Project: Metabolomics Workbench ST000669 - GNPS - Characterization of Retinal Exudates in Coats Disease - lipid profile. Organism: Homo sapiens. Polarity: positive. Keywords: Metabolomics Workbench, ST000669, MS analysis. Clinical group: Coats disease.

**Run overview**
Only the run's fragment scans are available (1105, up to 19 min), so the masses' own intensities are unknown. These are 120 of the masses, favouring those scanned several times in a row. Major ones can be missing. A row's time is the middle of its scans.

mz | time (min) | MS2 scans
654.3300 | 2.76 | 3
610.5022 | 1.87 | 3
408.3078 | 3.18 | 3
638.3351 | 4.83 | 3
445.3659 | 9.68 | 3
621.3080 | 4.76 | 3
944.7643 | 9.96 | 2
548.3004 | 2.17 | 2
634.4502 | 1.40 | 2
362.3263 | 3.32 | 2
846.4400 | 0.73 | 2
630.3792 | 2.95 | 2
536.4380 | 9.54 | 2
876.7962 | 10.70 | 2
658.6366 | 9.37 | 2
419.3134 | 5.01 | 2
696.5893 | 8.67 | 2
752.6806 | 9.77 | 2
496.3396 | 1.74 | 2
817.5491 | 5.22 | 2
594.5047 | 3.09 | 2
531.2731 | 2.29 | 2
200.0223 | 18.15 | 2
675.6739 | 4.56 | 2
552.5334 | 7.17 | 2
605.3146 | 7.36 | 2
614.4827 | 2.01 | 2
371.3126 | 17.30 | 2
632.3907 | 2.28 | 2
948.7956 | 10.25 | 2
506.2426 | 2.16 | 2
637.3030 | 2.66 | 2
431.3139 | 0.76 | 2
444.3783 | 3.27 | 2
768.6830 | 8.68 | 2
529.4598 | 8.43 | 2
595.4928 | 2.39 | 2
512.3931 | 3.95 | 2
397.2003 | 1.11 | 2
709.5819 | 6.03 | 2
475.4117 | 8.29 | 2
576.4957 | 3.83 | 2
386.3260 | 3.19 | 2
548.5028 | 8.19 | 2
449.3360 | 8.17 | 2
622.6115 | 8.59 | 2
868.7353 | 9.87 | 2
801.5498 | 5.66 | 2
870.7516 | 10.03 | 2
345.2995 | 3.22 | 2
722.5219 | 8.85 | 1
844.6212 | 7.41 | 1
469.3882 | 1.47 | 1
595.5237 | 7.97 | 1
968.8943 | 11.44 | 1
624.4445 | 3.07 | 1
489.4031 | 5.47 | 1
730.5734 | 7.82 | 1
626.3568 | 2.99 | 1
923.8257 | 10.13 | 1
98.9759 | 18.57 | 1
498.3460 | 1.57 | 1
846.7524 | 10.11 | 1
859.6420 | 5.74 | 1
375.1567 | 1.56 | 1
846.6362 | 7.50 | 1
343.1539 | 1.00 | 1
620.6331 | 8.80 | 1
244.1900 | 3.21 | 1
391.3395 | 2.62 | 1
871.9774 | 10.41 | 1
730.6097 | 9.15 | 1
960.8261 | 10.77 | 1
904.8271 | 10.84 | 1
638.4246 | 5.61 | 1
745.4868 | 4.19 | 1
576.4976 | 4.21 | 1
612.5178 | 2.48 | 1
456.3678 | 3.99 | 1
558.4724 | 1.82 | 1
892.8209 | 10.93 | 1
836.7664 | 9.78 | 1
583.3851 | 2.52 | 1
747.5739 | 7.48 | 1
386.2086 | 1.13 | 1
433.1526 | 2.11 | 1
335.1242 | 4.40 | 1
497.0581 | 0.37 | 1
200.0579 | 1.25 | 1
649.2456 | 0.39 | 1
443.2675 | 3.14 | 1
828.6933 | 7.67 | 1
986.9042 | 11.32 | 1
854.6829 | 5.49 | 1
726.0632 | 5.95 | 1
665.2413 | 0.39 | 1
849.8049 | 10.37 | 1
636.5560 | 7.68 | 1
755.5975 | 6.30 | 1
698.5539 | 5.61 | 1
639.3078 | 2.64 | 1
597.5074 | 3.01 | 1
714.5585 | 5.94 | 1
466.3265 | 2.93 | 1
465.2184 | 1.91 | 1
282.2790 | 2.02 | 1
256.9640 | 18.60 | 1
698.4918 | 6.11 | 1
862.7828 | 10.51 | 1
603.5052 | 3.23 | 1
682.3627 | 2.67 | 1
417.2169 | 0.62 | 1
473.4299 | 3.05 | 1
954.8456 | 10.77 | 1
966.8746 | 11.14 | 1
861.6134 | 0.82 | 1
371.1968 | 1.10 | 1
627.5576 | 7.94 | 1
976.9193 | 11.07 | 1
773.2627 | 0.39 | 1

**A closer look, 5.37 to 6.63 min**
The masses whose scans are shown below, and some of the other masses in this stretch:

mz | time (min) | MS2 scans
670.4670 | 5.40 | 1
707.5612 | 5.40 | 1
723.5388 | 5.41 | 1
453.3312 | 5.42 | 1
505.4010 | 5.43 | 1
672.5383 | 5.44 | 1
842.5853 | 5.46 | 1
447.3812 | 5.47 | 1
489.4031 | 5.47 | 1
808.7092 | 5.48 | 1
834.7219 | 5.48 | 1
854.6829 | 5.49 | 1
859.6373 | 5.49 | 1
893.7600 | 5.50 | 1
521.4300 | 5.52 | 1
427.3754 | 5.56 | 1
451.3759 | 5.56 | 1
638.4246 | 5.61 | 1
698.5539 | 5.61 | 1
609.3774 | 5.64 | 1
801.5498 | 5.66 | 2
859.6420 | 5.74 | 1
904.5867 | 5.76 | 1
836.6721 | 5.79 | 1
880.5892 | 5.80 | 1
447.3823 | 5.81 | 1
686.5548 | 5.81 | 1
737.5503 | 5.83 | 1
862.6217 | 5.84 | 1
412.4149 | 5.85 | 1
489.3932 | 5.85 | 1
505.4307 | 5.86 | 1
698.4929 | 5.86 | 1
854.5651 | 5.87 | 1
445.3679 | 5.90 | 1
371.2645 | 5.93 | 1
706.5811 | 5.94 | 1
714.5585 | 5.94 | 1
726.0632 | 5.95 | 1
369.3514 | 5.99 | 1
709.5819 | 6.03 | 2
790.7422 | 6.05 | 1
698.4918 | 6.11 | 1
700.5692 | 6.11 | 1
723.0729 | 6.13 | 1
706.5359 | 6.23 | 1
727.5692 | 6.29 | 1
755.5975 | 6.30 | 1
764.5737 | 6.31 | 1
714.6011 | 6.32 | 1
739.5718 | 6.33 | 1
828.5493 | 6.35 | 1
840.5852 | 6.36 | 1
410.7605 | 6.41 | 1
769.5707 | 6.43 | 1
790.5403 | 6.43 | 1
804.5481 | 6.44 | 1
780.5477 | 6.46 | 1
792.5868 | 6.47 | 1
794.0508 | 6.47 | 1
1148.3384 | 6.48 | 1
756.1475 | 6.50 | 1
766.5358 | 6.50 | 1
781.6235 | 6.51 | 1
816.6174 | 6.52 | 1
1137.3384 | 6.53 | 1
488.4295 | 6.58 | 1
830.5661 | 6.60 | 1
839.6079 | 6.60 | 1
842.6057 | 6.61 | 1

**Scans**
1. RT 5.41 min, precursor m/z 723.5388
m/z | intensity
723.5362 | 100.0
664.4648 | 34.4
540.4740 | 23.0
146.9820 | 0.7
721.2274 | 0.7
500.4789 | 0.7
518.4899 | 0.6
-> A weak lead: SM 34:2;O2, C39H77N2O6P, [M+Na]+. Estimated probability 0.55.
Peak assignments: 664.4648 = C36H68NNaO6P+ (loss of C3H9N); 723.5362 = C39H77N2NaO6P+ (precursor)

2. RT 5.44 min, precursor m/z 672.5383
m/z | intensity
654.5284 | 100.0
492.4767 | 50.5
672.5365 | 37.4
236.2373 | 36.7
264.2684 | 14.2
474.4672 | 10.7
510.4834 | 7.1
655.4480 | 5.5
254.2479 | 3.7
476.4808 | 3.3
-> Likely the lipid HexCer 32:1;O2 (C38H73NO8, [M+H]+). Estimated probability 0.78.
Peak assignments: 236.2373 = C16H30N+; 264.2684 = C18H34N+; 474.4672 = C32H60NO+ (loss of C6H14O7); 492.4767 = C32H62NO2+ (loss of C6H12O6); 654.5284 = C38H72NO7+ (loss of H2O); 672.5365 = C38H74NO8+ (precursor)

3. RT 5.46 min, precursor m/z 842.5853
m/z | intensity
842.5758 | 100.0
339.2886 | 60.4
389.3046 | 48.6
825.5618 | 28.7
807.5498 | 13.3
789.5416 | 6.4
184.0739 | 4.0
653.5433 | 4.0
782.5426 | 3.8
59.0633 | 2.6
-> Neutral losses: NH3 to 825.5618, H2O + NH3 to 807.5498.

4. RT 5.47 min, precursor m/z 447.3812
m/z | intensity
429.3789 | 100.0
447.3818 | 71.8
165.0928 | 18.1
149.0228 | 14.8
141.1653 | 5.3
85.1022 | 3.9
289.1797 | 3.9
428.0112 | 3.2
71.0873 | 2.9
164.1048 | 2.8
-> Best ion formula, uncertain: C29H51O3+. Another ion of the same compound would help confirm this. Some main peaks are unassigned, so the spectrum may be mixed.

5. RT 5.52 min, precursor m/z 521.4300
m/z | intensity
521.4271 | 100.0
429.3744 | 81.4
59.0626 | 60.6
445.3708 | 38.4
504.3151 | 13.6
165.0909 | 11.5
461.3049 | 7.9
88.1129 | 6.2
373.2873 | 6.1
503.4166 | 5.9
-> Best ion formula, uncertain: C31H57N2O4+. Estimated probability 0.52.
Peak assignments: 88.1129 = C5H14N+; 165.0909 = C10H13O2+; 429.3744 = C29H49O2+ (loss of C2H8N2O2); 445.3708 = C29H49O3+ (loss of C2H8N2O); 503.4166 = C31H55N2O3+ (loss of H2O); 521.4271 = C31H57N2O4+ (precursor)

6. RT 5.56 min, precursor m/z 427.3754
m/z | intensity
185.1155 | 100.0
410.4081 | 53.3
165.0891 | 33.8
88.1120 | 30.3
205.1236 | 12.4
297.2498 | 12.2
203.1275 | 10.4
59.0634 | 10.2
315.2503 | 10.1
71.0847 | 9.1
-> The ion is C26H51O4+. A better scan would help confirm this.

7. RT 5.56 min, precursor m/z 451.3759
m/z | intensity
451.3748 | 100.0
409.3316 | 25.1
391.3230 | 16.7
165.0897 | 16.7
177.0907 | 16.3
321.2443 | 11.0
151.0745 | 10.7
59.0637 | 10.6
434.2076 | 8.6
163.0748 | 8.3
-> Candidate ion formulas, none certain: C28H51O4+ 0.75. Top candidate: [M+H]+ of C28H50O4. Assuming C28H51O4+: assigned product ions: 409.3316 C25H45O4+, 391.3230 C25H43O3+, 321.2443 C20H33O3+, 177.0907 C11H13O2+, 165.0897 C10H13O2+, 163.0748 C10H11O2+, 151.0745 C9H11O2+. Neutral losses: C3H6 to 409.3316.

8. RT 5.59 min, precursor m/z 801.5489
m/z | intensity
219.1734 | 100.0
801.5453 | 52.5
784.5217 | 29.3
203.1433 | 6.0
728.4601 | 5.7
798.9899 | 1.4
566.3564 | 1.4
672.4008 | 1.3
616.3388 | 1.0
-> [M+NH4]+ of C48H69N3O6; best candidate, uncertain: Irganox 3114, CC(C)(C)c1cc(Cn2c(=O)n(Cc3cc(C(C)(C)C)c(O)c(C(C)(C)C)c3)c(=O)n(Cc3cc(C(C)(C)C)c(O)c(C(C)(C)C)c3)c2=O)cc(C(C)(C)C)c1O. Estimated probability 0.66.
Ranked candidates for C48H69N3O6 [M+NH4]+: Irganox 3114, CC(C)(C)c1cc(Cn2c(=O)n(Cc3cc(C(C)(C)C)c(O)c(C(C)(C)C)c3)c(=O)n(Cc3cc(C(C)(C)C)c(O)c(C(C)(C)C)c3)c2=O)cc(C(C)(C)C)c1O: 66%; something else: 34%
Peak assignments: 203.1433 = C14H19O+; 219.1734 = C15H23O+; 728.4601 = C44H62N3O6+ (loss of C4H11N); 784.5217 = C48H70N3O6+ (loss of NH3); 801.5453 = C48H73N4O6+ (precursor)

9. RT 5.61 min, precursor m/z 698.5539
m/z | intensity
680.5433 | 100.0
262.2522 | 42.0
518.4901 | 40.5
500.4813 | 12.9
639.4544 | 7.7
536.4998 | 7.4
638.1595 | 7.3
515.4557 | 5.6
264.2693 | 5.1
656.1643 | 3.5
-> A weak lead: HexCer 34:2;O2, C40H75NO8, [M+H]+. Estimated probability 0.52.
Peak assignments: 262.2522 = C18H32N+; 264.2693 = C18H34N+; 500.4813 = C34H62NO+ (loss of C6H14O7); 518.4901 = C34H64NO2+ (loss of C6H12O6); 536.4998 = C34H66NO3+ (loss of C6H10O5); 680.5433 = C40H74NO7+ (loss of H2O)

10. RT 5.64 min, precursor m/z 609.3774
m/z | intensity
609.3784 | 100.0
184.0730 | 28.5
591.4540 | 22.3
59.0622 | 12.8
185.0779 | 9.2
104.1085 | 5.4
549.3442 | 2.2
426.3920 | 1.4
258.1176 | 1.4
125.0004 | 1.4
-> Best ion formula, uncertain: C36H54N2O4P+. Another ion of the same compound would help confirm this.

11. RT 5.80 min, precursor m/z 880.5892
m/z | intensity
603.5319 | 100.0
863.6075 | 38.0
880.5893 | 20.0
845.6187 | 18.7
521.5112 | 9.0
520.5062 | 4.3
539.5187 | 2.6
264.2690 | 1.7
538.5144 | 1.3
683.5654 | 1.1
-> Level 3: PI 36:2 | C45H83O13P | [M+NH4]+.
Peak assignments: 520.5062 = C34H66NO2+; 880.5893 = C45H87NO13P+ (precursor)

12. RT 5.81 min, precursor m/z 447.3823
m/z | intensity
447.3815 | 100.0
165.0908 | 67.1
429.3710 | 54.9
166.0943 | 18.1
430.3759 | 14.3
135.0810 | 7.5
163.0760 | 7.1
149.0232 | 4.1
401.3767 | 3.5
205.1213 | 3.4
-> The ion is C29H51O3+. Estimated probability 1.00.
Peak assignments: 135.0810 = C9H11O+; 163.0760 = C10H11O2+; 165.0908 = C10H13O2+; 205.1213 = C13H17O2+; 401.3767 = C28H49O+ (loss of CH2O2); 429.3710 = C29H49O2+ (loss of H2O); 447.3815 = C29H51O3+ (precursor)

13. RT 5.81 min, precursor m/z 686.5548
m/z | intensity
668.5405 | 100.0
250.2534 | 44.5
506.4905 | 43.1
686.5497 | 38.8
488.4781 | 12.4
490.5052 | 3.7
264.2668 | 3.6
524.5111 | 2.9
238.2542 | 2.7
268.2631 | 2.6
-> A weak lead: HexCer 33:1;O2, C39H75NO8, [M+H]+. Estimated probability 0.57.
Peak assignments: 250.2534 = C17H32N+; 506.4905 = C33H64NO2+ (loss of C6H12O6); 668.5405 = C39H74NO7+ (loss of H2O); 686.5497 = C39H76NO8+ (precursor)

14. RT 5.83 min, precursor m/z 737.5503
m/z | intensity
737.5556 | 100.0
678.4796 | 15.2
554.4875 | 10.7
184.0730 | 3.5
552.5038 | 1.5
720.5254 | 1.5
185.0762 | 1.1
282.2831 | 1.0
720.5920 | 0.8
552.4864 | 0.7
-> C40H79N2NaO6P+; most likely C40H79N2O6P as [M+Na]+. No structure assigned. Estimated probability 0.97.
Peak assignments: 678.4796 = C37H70NNaO6P+ (loss of C3H9N); 720.5254 = C40H76NNaO6P+ (loss of NH3); 737.5556 = C40H79N2NaO6P+ (precursor)

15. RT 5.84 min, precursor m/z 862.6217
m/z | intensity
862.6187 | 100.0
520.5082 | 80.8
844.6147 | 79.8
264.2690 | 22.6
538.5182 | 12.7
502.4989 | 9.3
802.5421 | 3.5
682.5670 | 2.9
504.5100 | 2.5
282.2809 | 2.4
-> Lipid Hex2Cer 18:1;O2/16:0 (C46H87NO13, [M+H]+), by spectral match. Double-bond positions are not determined.
Peak assignments: 264.2690 = C18H34N+; 282.2809 = C18H36NO+; 502.4989 = C34H64NO+; 520.5082 = C34H66NO2+; 538.5182 = C34H68NO3+; 682.5670 = C40H76NO7+ (loss of C6H12O6); 862.6187 = C46H88NO13+ (precursor)

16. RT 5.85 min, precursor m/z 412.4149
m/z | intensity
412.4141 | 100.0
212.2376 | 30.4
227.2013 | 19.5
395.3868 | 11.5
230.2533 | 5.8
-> C26H54NO2+; most likely C26H53NO2 as [M+H]+. No structure assigned. Estimated probability 0.98.
Ranked candidates for C26H53NO2 [M+H]+: CCCCCCCCCCCCNCCOC(=O)CCCCCCCCCCC (in silico): 14%; something else: 86%
Peak assignments: 212.2376 = C14H30N+; 227.2013 = C14H27O2+ (loss of C12H27N); 395.3868 = C26H51O2+ (loss of NH3); 412.4141 = C26H54NO2+ (precursor)

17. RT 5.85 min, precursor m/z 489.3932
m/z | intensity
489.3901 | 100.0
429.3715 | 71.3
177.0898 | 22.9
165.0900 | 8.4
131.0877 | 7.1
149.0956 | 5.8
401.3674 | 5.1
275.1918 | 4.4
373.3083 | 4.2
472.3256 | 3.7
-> The ion is C31H53O4+. Estimated probability 0.98.
Peak assignments: 149.0956 = C10H13O+; 165.0900 = C10H13O2+; 177.0898 = C11H13O2+; 373.3083 = C25H41O2+ (loss of C6H12O2); 429.3715 = C29H49O2+ (loss of C2H4O2); 489.3901 = C31H53O4+ (precursor)

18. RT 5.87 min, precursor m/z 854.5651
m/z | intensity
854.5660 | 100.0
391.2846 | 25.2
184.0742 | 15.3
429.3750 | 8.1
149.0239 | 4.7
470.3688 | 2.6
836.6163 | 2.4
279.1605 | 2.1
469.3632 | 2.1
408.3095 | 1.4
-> Fragments are those of a phosphatidylcholine. Mass fits PC 42:10, C50H80NO8P, as [M+H]+.
Peak assignments: 149.0239 = C8H5O3+; 279.1605 = C16H23O4+; 391.2846 = C24H39O4+; 408.3095 = C24H42NO4+; 429.3750 = C29H49O2+; 854.5660 = C50H81NO8P+ (precursor)

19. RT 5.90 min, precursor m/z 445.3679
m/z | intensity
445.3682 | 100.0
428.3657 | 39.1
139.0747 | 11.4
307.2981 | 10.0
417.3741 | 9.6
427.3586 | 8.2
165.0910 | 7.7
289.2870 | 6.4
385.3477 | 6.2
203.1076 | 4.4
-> The ion is C29H49O3+. Estimated probability 0.98.
Peak assignments: 139.0747 = C8H11O2+; 165.0910 = C10H13O2+; 203.1076 = C13H15O2+; 289.2870 = C21H37+ (loss of C8H12O3); 307.2981 = C21H39O+ (loss of C8H10O2); 385.3477 = C27H45O+ (loss of C2H4O2); 417.3741 = C28H49O2+ (loss of CO); 427.3586 = C29H47O2+ (loss of H2O); 445.3682 = C29H49O3+ (precursor)

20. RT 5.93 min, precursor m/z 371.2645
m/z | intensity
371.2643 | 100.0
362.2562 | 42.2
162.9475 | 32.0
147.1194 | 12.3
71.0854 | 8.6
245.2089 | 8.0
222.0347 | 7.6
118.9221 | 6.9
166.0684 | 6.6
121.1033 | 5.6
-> By mass alone: 71.0854 C5H11+.

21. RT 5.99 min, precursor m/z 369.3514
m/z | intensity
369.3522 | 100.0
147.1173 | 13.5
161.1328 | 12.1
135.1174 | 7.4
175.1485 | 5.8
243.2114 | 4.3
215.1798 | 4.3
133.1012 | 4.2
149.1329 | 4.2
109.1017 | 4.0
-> The ion is C27H45+. Estimated probability 1.00.
Peak assignments: 109.1017 = C8H13+; 133.1012 = C10H13+; 135.1174 = C10H15+; 147.1173 = C11H15+; 149.1329 = C11H17+; 161.1328 = C12H17+; 175.1485 = C13H19+ (loss of C14H26); 215.1798 = C16H23+ (loss of C11H22); 243.2114 = C18H27+ (loss of C9H18); 369.3522 = C27H45+ (precursor)

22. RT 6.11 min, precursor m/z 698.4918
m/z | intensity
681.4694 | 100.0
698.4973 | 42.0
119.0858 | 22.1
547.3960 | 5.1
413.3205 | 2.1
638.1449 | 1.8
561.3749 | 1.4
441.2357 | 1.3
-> Best ion formula, uncertain: C42H68NO7+. Estimated probability 0.58.
Ranked candidates for C42H64O7 [M+NH4]+: CCCCCCCCCCCCCCCCCC(=O)OCC(O)C1OC(c2ccc(C)c(C)c2)OC2COC(c3ccc(C)c(C)c3)OC21: 14%; something else: 86%
Peak assignments: 119.0858 = C9H11+; 547.3960 = C33H55O6+ (loss of C9H13NO); 681.4694 = C42H65O7+ (loss of NH3); 698.4973 = C42H68NO7+ (precursor)

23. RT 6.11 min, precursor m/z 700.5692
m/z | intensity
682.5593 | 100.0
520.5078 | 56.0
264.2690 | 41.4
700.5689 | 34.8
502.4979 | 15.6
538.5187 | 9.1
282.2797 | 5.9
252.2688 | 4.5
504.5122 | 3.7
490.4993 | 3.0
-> Fragments are those of a hexosylceramide. Mass fits HexCer 18:1;O2/16:0, C40H77NO8, as [M+H]+.
Peak assignments: 252.2688 = C17H34N+; 264.2690 = C18H34N+; 282.2797 = C18H36NO+; 502.4979 = C34H64NO+ (loss of C6H14O7); 520.5078 = C34H66NO2+ (loss of C6H12O6); 538.5187 = C34H68NO3+ (loss of C6H10O5); 682.5593 = C40H76NO7+ (loss of H2O); 700.5689 = C40H78NO8+ (precursor)

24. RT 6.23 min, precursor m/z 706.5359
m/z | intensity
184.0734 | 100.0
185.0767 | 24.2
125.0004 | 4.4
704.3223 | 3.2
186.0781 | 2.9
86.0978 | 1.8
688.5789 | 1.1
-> Fragments are those of a phosphatidylcholine. Mass fits PC 30:0, C38H76NO8P, as [M+H]+.
Peak assignments: 125.0004 = C2H6O4P+; 184.0734 = C5H15NO4P+

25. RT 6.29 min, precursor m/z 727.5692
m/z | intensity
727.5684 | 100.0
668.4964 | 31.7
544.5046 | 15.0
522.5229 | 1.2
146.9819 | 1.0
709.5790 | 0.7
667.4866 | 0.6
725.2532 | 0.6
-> C39H81N2NaO6P+; most likely C39H81N2O6P as [M+Na]+. No structure assigned. Estimated probability 0.93.
Peak assignments: 668.4964 = C36H72NNaO6P+ (loss of C3H9N); 727.5684 = C39H81N2NaO6P+ (precursor)

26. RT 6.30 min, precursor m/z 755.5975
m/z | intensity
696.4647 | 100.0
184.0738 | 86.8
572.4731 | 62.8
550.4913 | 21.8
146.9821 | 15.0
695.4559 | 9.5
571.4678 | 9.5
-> The ion is C43H84N2O6P+.

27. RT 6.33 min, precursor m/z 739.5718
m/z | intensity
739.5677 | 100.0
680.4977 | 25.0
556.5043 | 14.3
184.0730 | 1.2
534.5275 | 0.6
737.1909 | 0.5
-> Likely the lipid SM 35:1;O2 (C40H81N2O6P, [M+Na]+). Estimated probability 0.87.
Peak assignments: 680.4977 = C37H72NNaO6P+ (loss of C3H9N); 739.5677 = C40H81N2NaO6P+ (precursor)

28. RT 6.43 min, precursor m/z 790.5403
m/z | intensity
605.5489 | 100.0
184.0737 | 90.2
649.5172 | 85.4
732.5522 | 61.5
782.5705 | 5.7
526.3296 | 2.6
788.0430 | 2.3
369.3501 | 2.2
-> Best ion formula, uncertain: C45H77NO8P+. Estimated probability 0.89.
Peak assignments: 184.0737 = C5H15NO4P+; 605.5489 = C39H73O4+ (loss of C6H4NO4P)

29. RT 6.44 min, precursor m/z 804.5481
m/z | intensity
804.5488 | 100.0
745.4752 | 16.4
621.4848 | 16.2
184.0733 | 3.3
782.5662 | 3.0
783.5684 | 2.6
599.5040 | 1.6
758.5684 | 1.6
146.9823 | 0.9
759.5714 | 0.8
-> C44H80NNaO8P+; most likely C44H80NO8P as [M+Na]+. No structure assigned. Estimated probability 0.72.
Peak assignments: 146.9823 = C2H5NaO4P+; 745.4752 = C41H71NaO8P+ (loss of C3H9N); 804.5488 = C44H80NNaO8P+ (precursor)

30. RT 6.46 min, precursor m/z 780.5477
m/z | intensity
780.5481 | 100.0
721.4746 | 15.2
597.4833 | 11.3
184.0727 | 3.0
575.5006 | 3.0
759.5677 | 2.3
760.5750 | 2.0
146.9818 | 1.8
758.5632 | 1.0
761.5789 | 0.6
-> C42H80NNaO8P+; most likely C42H80NO8P as [M+Na]+. No structure assigned. Estimated probability 0.78. Likely class: Glycerophospholipids.
Peak assignments: 146.9818 = C2H5NaO4P+; 721.4746 = C39H71NaO8P+ (loss of C3H9N); 780.5481 = C42H80NNaO8P+ (precursor)

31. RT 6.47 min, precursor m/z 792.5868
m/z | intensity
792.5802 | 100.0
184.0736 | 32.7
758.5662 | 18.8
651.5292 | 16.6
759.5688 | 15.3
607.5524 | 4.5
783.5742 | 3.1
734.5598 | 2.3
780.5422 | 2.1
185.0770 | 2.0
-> [M+H]+ of PC O-38:6, C46H82NO7P (rule-based lipid annotation).
Peak assignments: 184.0736 = C5H15NO4P+

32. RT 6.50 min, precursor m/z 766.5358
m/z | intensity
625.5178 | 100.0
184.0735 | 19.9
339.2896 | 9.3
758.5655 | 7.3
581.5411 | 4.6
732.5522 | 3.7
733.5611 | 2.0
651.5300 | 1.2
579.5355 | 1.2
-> The ion is C43H77NO8P+.

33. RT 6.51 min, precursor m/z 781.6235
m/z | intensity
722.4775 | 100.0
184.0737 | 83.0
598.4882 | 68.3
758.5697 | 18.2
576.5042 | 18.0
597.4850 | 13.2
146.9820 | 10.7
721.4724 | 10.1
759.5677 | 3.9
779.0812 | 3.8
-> Best ion formula, uncertain: C45H86N2O6P+. A better scan would help confirm this.

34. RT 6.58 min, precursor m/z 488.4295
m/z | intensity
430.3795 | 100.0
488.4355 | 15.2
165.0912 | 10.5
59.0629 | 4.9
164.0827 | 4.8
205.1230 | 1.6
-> Unknown.

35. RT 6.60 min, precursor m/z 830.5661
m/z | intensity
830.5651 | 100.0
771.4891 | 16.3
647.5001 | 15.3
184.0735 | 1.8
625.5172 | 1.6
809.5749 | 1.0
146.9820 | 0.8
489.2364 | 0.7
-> C46H82NNaO8P+; most likely C46H82NO8P as [M+Na]+. No structure assigned. Estimated probability 0.75.
Peak assignments: 146.9820 = C2H5NaO4P+; 771.4891 = C43H73NaO8P+ (loss of C3H9N); 830.5651 = C46H82NNaO8P+ (precursor)

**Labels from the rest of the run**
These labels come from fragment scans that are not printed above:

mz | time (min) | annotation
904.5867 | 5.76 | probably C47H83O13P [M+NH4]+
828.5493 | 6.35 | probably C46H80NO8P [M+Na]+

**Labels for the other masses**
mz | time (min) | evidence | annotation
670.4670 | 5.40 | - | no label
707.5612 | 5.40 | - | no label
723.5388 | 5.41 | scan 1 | tentatively SM 34:2;O2, C39H77N2O6P [M+Na]+
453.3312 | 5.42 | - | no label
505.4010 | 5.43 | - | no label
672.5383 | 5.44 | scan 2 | likely HexCer 32:1;O2, C38H73NO8 [M+H]+
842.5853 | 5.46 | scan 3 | no label
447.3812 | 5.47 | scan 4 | tentatively C29H51O3+ (the spectrum may be mixed)
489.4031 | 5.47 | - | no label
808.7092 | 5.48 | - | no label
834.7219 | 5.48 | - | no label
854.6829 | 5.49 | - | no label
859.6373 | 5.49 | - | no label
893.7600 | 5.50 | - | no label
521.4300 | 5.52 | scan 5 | tentatively C31H57N2O4+
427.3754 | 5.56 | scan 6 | probably C26H51O4+
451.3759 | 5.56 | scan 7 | no label
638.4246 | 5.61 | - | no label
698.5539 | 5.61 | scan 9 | tentatively HexCer 34:2;O2, C40H75NO8 [M+H]+
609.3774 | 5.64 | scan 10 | tentatively C36H54N2O4P+
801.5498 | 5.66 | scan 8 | tentatively Irganox 3114, C48H69N3O6 [M+NH4]+, usually a lab contaminant
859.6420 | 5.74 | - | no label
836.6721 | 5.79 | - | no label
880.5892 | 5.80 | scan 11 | PI 36:2, C45H83O13P [M+NH4]+
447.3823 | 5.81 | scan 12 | C29H51O3+
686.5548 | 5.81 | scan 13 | tentatively HexCer 33:1;O2, C39H75NO8 [M+H]+
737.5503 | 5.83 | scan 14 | probably C40H79N2O6P [M+Na]+
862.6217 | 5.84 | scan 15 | putatively Hex2Cer 18:1;O2/16:0, C46H87NO13 [M+H]+
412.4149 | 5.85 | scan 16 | probably C26H53NO2 [M+H]+
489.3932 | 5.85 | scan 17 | C31H53O4+
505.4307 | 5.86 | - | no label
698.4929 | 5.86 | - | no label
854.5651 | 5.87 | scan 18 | PC 42:10, C50H80NO8P [M+H]+
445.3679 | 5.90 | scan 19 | C29H49O3+
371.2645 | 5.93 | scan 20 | no label
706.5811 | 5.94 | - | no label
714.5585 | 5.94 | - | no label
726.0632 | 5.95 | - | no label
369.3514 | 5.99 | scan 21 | C27H45+
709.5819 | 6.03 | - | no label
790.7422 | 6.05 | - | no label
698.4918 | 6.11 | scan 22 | tentatively C42H68NO7+
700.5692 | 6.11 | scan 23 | HexCer 18:1;O2/16:0, C40H77NO8 [M+H]+
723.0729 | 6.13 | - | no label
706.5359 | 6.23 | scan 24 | PC 30:0, C38H76NO8P [M+H]+
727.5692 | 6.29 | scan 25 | probably C39H81N2O6P [M+Na]+
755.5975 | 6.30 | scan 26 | probably C43H84N2O6P+
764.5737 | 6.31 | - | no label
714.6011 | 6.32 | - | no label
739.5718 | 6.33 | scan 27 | likely SM 35:1;O2, C40H81N2O6P [M+Na]+
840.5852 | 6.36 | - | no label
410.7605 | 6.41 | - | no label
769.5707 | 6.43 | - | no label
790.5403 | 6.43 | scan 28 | tentatively C45H77NO8P+
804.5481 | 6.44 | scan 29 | probably C44H80NO8P [M+Na]+
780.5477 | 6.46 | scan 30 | probably C42H80NO8P [M+Na]+
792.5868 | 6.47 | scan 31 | PC O-38:6, C46H82NO7P [M+H]+
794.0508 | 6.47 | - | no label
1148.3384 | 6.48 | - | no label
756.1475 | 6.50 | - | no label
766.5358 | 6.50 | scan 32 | probably C43H77NO8P+
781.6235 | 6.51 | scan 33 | tentatively C45H86N2O6P+
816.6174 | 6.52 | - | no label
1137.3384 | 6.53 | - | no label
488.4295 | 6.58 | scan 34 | no label
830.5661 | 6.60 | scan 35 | probably C46H82NO8P [M+Na]+
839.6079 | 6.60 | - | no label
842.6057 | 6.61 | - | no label